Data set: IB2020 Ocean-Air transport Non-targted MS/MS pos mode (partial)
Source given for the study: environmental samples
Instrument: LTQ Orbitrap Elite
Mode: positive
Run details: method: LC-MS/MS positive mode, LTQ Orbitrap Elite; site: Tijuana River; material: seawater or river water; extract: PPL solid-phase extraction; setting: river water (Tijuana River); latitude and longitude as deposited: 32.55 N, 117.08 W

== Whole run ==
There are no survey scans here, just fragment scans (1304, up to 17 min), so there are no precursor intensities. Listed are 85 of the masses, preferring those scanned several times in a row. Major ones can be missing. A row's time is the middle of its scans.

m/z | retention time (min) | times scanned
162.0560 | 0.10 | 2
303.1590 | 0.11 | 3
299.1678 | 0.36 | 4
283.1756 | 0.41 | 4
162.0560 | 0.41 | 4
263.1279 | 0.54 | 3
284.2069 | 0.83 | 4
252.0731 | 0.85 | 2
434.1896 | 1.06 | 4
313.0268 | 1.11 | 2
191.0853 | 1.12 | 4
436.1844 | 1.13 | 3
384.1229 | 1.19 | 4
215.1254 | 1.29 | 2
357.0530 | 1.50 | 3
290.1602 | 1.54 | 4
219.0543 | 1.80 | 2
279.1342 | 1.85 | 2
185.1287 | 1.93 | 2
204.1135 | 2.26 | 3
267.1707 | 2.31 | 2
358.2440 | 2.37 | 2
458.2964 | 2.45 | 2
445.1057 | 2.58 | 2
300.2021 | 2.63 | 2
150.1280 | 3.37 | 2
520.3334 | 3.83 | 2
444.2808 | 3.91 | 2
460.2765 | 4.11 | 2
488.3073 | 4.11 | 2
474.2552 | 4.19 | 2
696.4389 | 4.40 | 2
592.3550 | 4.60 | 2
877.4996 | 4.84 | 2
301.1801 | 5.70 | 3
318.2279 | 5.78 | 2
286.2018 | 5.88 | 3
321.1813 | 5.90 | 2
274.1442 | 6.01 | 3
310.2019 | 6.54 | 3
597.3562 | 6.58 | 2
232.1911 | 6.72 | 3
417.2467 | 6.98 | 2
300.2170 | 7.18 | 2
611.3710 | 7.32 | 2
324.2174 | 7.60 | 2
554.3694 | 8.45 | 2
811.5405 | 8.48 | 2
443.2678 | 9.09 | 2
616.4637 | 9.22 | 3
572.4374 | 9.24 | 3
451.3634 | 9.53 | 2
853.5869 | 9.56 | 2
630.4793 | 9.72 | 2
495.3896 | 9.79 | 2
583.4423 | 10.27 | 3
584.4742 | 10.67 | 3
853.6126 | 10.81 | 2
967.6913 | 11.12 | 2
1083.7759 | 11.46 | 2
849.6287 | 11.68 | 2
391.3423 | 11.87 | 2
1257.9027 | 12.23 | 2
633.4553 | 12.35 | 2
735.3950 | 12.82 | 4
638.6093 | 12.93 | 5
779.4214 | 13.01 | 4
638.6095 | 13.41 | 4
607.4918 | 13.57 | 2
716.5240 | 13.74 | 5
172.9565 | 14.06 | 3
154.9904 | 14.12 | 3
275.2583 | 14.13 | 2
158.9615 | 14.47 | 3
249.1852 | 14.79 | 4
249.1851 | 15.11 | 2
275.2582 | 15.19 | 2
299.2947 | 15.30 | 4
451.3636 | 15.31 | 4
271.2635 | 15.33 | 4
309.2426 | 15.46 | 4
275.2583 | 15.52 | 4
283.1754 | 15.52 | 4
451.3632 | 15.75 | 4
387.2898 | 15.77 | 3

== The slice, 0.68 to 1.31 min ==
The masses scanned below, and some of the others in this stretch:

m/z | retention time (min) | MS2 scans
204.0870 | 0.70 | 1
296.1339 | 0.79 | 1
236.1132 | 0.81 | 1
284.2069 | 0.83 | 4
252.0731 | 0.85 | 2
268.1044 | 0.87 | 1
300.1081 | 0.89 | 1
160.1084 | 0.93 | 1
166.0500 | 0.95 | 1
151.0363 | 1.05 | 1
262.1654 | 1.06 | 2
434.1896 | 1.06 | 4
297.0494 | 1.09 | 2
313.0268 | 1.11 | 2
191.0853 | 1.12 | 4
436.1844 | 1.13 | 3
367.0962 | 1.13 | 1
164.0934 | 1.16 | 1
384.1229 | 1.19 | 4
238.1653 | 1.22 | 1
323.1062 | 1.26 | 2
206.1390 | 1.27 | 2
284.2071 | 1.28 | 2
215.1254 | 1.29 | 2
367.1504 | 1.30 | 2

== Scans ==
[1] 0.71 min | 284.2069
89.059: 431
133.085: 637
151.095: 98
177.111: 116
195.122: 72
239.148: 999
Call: [M+NH4]+ of C12H26O6; best candidate, uncertain: 3,6,9,12,15-Pentaoxaheptadecan-1-ol, CCOCCOCCOCCOCCOCCO.
Annotated peaks:
- m/z 89.059 C4H9O2+
- m/z 133.085 C6H13O3+
- m/z 151.095 C6H15O4+ (C6H15NO2 lost)
- m/z 195.122 C8H19O5+ (C4H11NO lost)
- m/z 239.148 C10H23O6+ (C2H7N lost)
Ranked candidates for C12H26O6 [M+NH4]+:
- 3,6,9,12,15-Pentaoxaheptadecan-1-ol, CCOCCOCCOCCOCCOCCO: 55%
- other: 45%

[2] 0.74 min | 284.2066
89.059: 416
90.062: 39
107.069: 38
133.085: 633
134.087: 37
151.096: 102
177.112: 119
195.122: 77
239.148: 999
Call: [M+NH4]+ of C12H26O6; best candidate, uncertain: 3,6,9,12,15-Pentaoxaheptadecan-1-ol, CCOCCOCCOCCOCCOCCO.
Annotated peaks:
- m/z 89.059 C4H9O2+
- m/z 133.085 C6H13O3+
- m/z 151.096 C6H15O4+ (C6H15NO2 lost)
- m/z 195.122 C8H19O5+ (C4H11NO lost)
- m/z 239.148 C10H23O6+ (C2H7N lost)
Ranked candidates for C12H26O6 [M+NH4]+:
- 3,6,9,12,15-Pentaoxaheptadecan-1-ol, CCOCCOCCOCCOCCOCCO: 55%
- other: 45%

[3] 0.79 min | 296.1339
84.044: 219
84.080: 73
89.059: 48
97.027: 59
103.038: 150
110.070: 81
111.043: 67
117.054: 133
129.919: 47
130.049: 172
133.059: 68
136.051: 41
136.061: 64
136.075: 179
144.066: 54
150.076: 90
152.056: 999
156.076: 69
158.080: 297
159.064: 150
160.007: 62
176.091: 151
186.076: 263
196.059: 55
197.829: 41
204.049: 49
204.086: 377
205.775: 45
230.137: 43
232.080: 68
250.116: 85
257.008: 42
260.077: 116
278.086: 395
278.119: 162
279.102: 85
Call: The ion is C11H22NO8+. Class: Carboxylic acids and derivatives. A better scan would help confirm this.
Annotated peaks:
- m/z 84.044 C4H6NO+
- m/z 84.080 C5H10N+
- m/z 89.059 C4H9O2+
- m/z 97.027 C5H5O2+
- m/z 103.038 C4H7O3+ (C7H15NO5 lost)
- m/z 111.043 C6H7O2+
- m/z 117.054 C5H9O3+ (C6H13NO5 lost)
- m/z 130.049 C5H8NO3+ (C6H14O5 lost)
- m/z 136.061 C4H10NO4+ (C7H12O4 lost)
- m/z 136.075 C8H10NO+
- m/z 144.066 C6H10NO3+ (C5H12O5 lost)
- m/z 150.076 C5H12NO4+ (C6H10O4 lost)
- m/z 158.080 C7H12NO3+ (C4H10O5 lost)
- m/z 159.064 C7H11O4+ (C4H11NO4 lost)
- m/z 176.091 C7H14NO4+ (C4H8O4 lost)
- m/z 186.076 C8H12NO4+
- m/z 196.059 C9H10NO4+
- m/z 204.086 C8H14NO5+ (C3H8O3 lost)
- m/z 232.080 C9H14NO6+

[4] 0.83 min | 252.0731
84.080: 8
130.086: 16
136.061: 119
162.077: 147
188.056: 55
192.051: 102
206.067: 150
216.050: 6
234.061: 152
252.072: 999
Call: [M+H]+ of C9H9N5O4; best candidate, uncertain: 2-(9H-purin-6-ylamino)butanedioic acid, O=C(O)CC(Nc1ncnc2[nH]cnc12)C(=O)O.
Annotated peaks:
- m/z 136.061 C5H6N5+ (C4H4O4 lost)
- m/z 162.077 C7H8N5+ (C2H2O4 lost)
- m/z 188.056 C8H6N5O+ (CH2O2 + H2O lost)
- m/z 192.051 C7H6N5O2+ (C2H4O2 lost)
- m/z 206.067 C8H8N5O2+ (CH2O2 lost)
- m/z 234.061 C9H8N5O3+ (H2O lost)
- m/z 252.072 C9H10N5O4+ precursor
Ranked candidates for C9H9N5O4 [M+H]+:
- 2-(9H-purin-6-ylamino)butanedioic acid, O=C(O)CC(Nc1ncnc2[nH]cnc12)C(=O)O: 69%
- other: 31%

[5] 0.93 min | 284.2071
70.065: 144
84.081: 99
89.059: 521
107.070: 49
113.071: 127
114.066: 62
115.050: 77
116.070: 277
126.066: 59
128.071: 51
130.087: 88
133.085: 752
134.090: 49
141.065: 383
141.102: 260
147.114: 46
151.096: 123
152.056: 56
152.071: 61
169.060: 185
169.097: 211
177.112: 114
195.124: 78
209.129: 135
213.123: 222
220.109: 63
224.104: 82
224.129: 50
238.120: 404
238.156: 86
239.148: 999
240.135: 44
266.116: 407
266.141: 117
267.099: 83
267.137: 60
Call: The ion is C12H30NO6+. A better scan would help confirm this.
Annotated peaks:
- m/z 89.059 C4H9O2+
- m/z 107.070 C4H11O3+ (C8H19NO3 lost)
- m/z 133.085 C6H13O3+
- m/z 151.096 C6H15O4+ (C6H15NO2 lost)
- m/z 239.148 C10H23O6+ (C2H7N lost)

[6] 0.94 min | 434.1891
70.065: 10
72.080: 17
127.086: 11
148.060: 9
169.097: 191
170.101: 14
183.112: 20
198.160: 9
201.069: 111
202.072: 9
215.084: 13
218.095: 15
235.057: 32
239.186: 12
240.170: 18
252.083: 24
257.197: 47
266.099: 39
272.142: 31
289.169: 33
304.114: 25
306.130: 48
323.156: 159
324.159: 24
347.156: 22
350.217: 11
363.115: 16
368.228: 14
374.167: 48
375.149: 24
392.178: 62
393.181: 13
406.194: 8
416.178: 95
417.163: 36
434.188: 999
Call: Losses from the precursor: C2H4O2 to 374.167. By mass alone: 169.097 C8H13N2O2+, 127.086 C6H11N2O+, 72.080 C4H10N+, 70.065 C4H8N+. Ranked ion formulas (unconfirmed): C25H28N3O2S+, score 0.32. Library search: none.

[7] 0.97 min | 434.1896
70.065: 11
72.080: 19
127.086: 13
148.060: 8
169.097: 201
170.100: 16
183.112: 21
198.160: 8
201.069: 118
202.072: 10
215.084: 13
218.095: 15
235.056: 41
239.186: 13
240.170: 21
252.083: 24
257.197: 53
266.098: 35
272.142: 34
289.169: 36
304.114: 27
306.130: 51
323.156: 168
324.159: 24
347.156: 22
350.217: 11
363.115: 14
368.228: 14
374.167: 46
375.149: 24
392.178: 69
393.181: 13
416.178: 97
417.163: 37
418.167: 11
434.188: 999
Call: Losses from the precursor: H2O to 416.178, C2H2O to 392.178, C2H4O2 to 374.167. Ranked ion formulas (unconfirmed): C25H28N3O2S+, score 0.56. The first would be C25H27N3O2S as [M+H]+. Under C25H28N3O2S+: assigned ions: 417.163 C25H25N2O2S+, 416.178 C25H26N3OS+, 392.178 C23H26N3OS+, 374.167 C23H24N3S+, 363.115 C21H19N2O2S+, 347.156 C22H23N2S+, 323.156 C20H23N2S+, 306.130 C20H20NS+, 304.114 C20H18NS+, 289.169 C20H21N2+, 266.098 C17H16NS+, 252.083 C16H14NS+, 235.056 C16H11S+, 198.160 C10H20N3O+, 183.112 C9H15N2O2+, 169.097 C8H13N2O2+, 127.086 C6H11N2O+, 72.080 C4H10N+, 70.065 C4H8N+. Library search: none.

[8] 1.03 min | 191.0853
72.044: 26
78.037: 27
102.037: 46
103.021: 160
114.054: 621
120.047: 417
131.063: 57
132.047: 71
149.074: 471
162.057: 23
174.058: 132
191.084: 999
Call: Ion C7H15N2O2S+, likely [M+H]+ of C7H14N2O2S; structure open.
Annotated peaks:
- m/z 72.044 C3H6NO+ (C4H9NOS lost)
- m/z 78.037 C2H8NS+ (C5H7NO2 lost)
- m/z 102.037 C4H8NS+ (C3H7NO2 lost)
- m/z 103.021 C4H7OS+ (C3H8N2O lost)
- m/z 114.054 C5H8NO2+ (C2H7NS lost)
- m/z 120.047 C4H10NOS+ (C3H5NO lost)
- m/z 131.063 C5H11N2S+ (C2H4O2 lost)
- m/z 132.047 C5H10NOS+ (C2H5NO lost)
- m/z 149.074 C5H13N2OS+ (C2H2O lost)
- m/z 174.058 C7H12NO2S+ (NH3 lost)
- m/z 191.084 C7H15N2O2S+ precursor
Ranked candidates for C7H14N2O2S [M+H]+:
- S-[2-(3-aminopropanoylamino)ethyl] ethanethioate, CC(=O)SCCNC(=O)CCN: 38%
- CC(=O)NCCC(=O)SCCN (in silico): 4%
- other: 58%

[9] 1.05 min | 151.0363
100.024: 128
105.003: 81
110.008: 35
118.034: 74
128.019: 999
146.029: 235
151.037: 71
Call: Probably not a sample metabolite as such: magnesium adduct ion, MgC5H7N2O2+.

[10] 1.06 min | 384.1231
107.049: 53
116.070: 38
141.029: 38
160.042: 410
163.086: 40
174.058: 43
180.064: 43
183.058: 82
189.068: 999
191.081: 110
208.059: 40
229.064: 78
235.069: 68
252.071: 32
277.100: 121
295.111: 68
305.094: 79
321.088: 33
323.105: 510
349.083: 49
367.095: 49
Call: [M+H]+ of C16H21N3O6S; a weak lead is amoxicilloic acid, CC1(C)SC(C(NC(=O)C(N)c2ccc(O)cc2)C(=O)O)NC1C(=O)O or something close to it.
Annotated peaks:
- m/z 107.049 C7H7O+
- m/z 160.042 C6H10NO2S+
- m/z 174.058 C7H12NO2S+
- m/z 180.064 C9H10NO3+
- m/z 183.058 C8H11N2OS+
- m/z 191.081 C10H11N2O2+ (C6H11NO4S lost)
- m/z 229.064 C9H13N2O3S+ (C7H9NO3 lost)
- m/z 277.100 C14H17N2O2S+ (C2H5NO4 lost)
- m/z 305.094 C15H17N2O3S+ (CH5NO3 lost)
- m/z 323.105 C15H19N2O4S+ (CH3NO2 lost)
- m/z 349.083 C16H17N2O5S+ (H2O + NH3 lost)
- m/z 367.095 C16H19N2O6S+ (NH3 lost)

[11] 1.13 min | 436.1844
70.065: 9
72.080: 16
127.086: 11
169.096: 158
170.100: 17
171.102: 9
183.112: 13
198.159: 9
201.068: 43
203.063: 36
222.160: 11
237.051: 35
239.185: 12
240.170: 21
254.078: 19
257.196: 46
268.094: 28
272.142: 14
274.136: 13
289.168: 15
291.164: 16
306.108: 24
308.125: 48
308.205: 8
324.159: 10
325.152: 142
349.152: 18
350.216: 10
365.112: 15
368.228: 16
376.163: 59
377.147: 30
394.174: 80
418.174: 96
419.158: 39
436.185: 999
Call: By mass alone: 169.096 C8H13N2O2+, 127.086 C6H11N2O+, 72.080 C4H10N+, 70.065 C4H8N+. No confident formula. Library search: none.

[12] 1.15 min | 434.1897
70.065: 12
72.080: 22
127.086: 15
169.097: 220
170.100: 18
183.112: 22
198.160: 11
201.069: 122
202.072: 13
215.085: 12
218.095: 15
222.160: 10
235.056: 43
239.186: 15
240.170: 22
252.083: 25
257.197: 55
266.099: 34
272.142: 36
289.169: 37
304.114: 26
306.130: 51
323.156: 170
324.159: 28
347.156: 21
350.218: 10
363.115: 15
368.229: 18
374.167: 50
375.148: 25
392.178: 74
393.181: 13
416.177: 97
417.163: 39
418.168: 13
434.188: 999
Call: Losses from the precursor: H2O to 416.177, C2H2O to 392.178, C2H4O2 to 374.167. Ranked ion formulas (unconfirmed): C25H28N3O2S+, score 0.78. The first would be C25H27N3O2S as [M+H]+. Under C25H28N3O2S+: fragments: 416.177 C25H26N3OS+, 392.178 C23H26N3OS+, 374.167 C23H24N3S+, 363.115 C21H19N2O2S+, 347.156 C22H23N2S+, 323.156 C20H23N2S+, 306.130 C20H20NS+, 304.114 C20H18NS+, 289.169 C20H21N2+, 266.099 C17H16NS+, 252.083 C16H14NS+, 235.056 C16H11S+, 222.160 C12H20N3O+, 198.160 C10H20N3O+, 183.112 C9H15N2O2+, 169.097 C8H13N2O2+, 127.086 C6H11N2O+, 72.080 C4H10N+, 70.065 C4H8N+. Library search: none.

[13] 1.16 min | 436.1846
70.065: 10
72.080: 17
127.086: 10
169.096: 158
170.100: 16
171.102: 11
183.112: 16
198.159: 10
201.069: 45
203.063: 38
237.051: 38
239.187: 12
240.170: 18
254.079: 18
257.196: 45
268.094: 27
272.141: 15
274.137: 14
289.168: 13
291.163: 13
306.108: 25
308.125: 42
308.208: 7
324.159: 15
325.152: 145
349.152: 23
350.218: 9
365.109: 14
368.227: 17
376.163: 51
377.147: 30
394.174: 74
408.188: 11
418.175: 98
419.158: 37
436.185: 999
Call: Losses from the precursor: C2H4O2 to 376.163. By mass alone: 169.096 C8H13N2O2+, 127.086 C6H11N2O+, 72.080 C4H10N+, 70.065 C4H8N+. No confident formula. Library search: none.

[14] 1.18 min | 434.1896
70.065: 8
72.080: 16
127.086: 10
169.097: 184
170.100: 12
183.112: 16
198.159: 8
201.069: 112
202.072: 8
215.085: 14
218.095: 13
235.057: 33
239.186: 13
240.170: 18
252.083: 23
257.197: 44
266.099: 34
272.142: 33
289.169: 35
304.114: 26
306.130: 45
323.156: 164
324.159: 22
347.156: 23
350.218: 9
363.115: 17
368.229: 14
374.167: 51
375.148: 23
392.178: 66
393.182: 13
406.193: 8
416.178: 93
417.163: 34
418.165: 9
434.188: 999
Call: Losses from the precursor: H2O to 416.178, C2H2O to 392.178, C2H4O2 to 374.167. By mass alone: 169.097 C8H13N2O2+, 127.086 C6H11N2O+, 72.080 C4H10N+. Ranked ion formulas (unconfirmed): C25H28N3O2S+, score 0.50; C19H29N3NaO7+, score 0.47. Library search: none.

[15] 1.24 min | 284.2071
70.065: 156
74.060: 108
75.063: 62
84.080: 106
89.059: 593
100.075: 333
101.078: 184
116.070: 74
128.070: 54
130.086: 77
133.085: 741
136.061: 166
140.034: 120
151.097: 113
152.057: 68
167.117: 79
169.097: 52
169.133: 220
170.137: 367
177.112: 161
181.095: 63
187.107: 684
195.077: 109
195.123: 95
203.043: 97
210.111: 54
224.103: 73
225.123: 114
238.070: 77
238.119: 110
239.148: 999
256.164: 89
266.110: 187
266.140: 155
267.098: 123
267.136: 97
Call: The ion is C12H30NO6+. A better scan would help confirm this.
Annotated peaks:
- m/z 89.059 C4H9O2+
- m/z 133.085 C6H13O3+
- m/z 151.097 C6H15O4+ (C6H15NO2 lost)
- m/z 239.148 C10H23O6+ (C2H7N lost)

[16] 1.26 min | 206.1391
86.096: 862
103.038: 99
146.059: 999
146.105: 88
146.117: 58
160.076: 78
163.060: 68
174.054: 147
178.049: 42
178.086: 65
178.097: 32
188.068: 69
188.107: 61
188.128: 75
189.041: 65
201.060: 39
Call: Best ion formula, uncertain: C9H20NO4+.

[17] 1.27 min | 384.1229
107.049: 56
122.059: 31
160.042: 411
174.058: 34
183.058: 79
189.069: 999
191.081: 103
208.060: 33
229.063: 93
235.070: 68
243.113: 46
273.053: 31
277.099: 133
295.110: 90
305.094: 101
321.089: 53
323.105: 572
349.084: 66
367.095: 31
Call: [M+H]+ of C16H21N3O6S; a weak lead is amoxicilloic acid, CC1(C)SC(C(NC(=O)C(N)c2ccc(O)cc2)C(=O)O)NC1C(=O)O or something close to it.
Annotated peaks:
- m/z 107.049 C7H7O+
- m/z 160.042 C6H10NO2S+
- m/z 183.058 C8H11N2OS+
- m/z 191.081 C10H11N2O2+ (C6H11NO4S lost)
- m/z 229.063 C9H13N2O3S+ (C7H9NO3 lost)
- m/z 235.070 C11H11N2O4+ (C5H11NO2S lost)
- m/z 243.113 C14H15N2O2+ (C2H7NO4S lost)
- m/z 277.099 C14H17N2O2S+ (C2H5NO4 lost)
- m/z 295.110 C14H19N2O3S+ (C2H3NO3 lost)
- m/z 305.094 C15H17N2O3S+ (CH5NO3 lost)
- m/z 321.089 C15H17N2O4S+ (CH5NO2 lost)
- m/z 323.105 C15H19N2O4S+ (CH3NO2 lost)
- m/z 349.084 C16H17N2O5S+ (H2O + NH3 lost)

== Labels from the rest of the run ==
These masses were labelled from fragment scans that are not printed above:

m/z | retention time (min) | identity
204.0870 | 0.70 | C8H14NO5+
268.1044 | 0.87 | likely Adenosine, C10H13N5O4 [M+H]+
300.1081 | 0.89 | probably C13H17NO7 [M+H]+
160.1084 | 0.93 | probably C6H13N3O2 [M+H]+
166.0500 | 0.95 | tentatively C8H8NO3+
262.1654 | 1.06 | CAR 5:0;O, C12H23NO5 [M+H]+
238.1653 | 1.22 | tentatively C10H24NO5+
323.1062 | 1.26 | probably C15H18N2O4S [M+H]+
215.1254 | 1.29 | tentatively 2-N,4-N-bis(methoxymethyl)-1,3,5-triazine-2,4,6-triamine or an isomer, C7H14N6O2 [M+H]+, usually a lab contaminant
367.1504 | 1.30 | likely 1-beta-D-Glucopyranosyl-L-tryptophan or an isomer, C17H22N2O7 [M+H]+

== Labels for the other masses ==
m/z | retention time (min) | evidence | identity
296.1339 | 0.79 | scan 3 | probably C11H22NO8+
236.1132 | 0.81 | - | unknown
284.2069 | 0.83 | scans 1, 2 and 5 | tentatively 3,6,9,12,15-Pentaoxaheptadecan-1-ol, C12H26O6 [M+NH4]+, usually a lab contaminant
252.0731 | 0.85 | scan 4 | tentatively 2-(9H-purin-6-ylamino)butanedioic acid, C9H9N5O4 [M+H]+
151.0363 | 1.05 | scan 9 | probably a magnesium adduct ion
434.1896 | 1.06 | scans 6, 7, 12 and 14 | unknown
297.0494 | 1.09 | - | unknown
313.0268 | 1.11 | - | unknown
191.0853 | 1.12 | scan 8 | probably C7H14N2O2S [M+H]+
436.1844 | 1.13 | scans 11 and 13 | unknown
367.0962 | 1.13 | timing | probably [M+H-NH3]+ of the molecule that gives 384.1229 (tentatively amoxicilloic acid or an isomer)
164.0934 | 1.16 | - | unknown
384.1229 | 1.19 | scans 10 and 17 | tentatively amoxicilloic acid or an isomer, C16H21N3O6S [M+H]+
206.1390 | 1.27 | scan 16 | tentatively C9H20NO4+
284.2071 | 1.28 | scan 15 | probably C12H30NO6+

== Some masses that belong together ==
- At 1.19 min, 2 masses probably come from one molecule, tentatively amoxicilloic acid or an isomer (C16H21N3O6S): 384.1229 [M+H]+ and 367.0962 [M+H-NH3]+.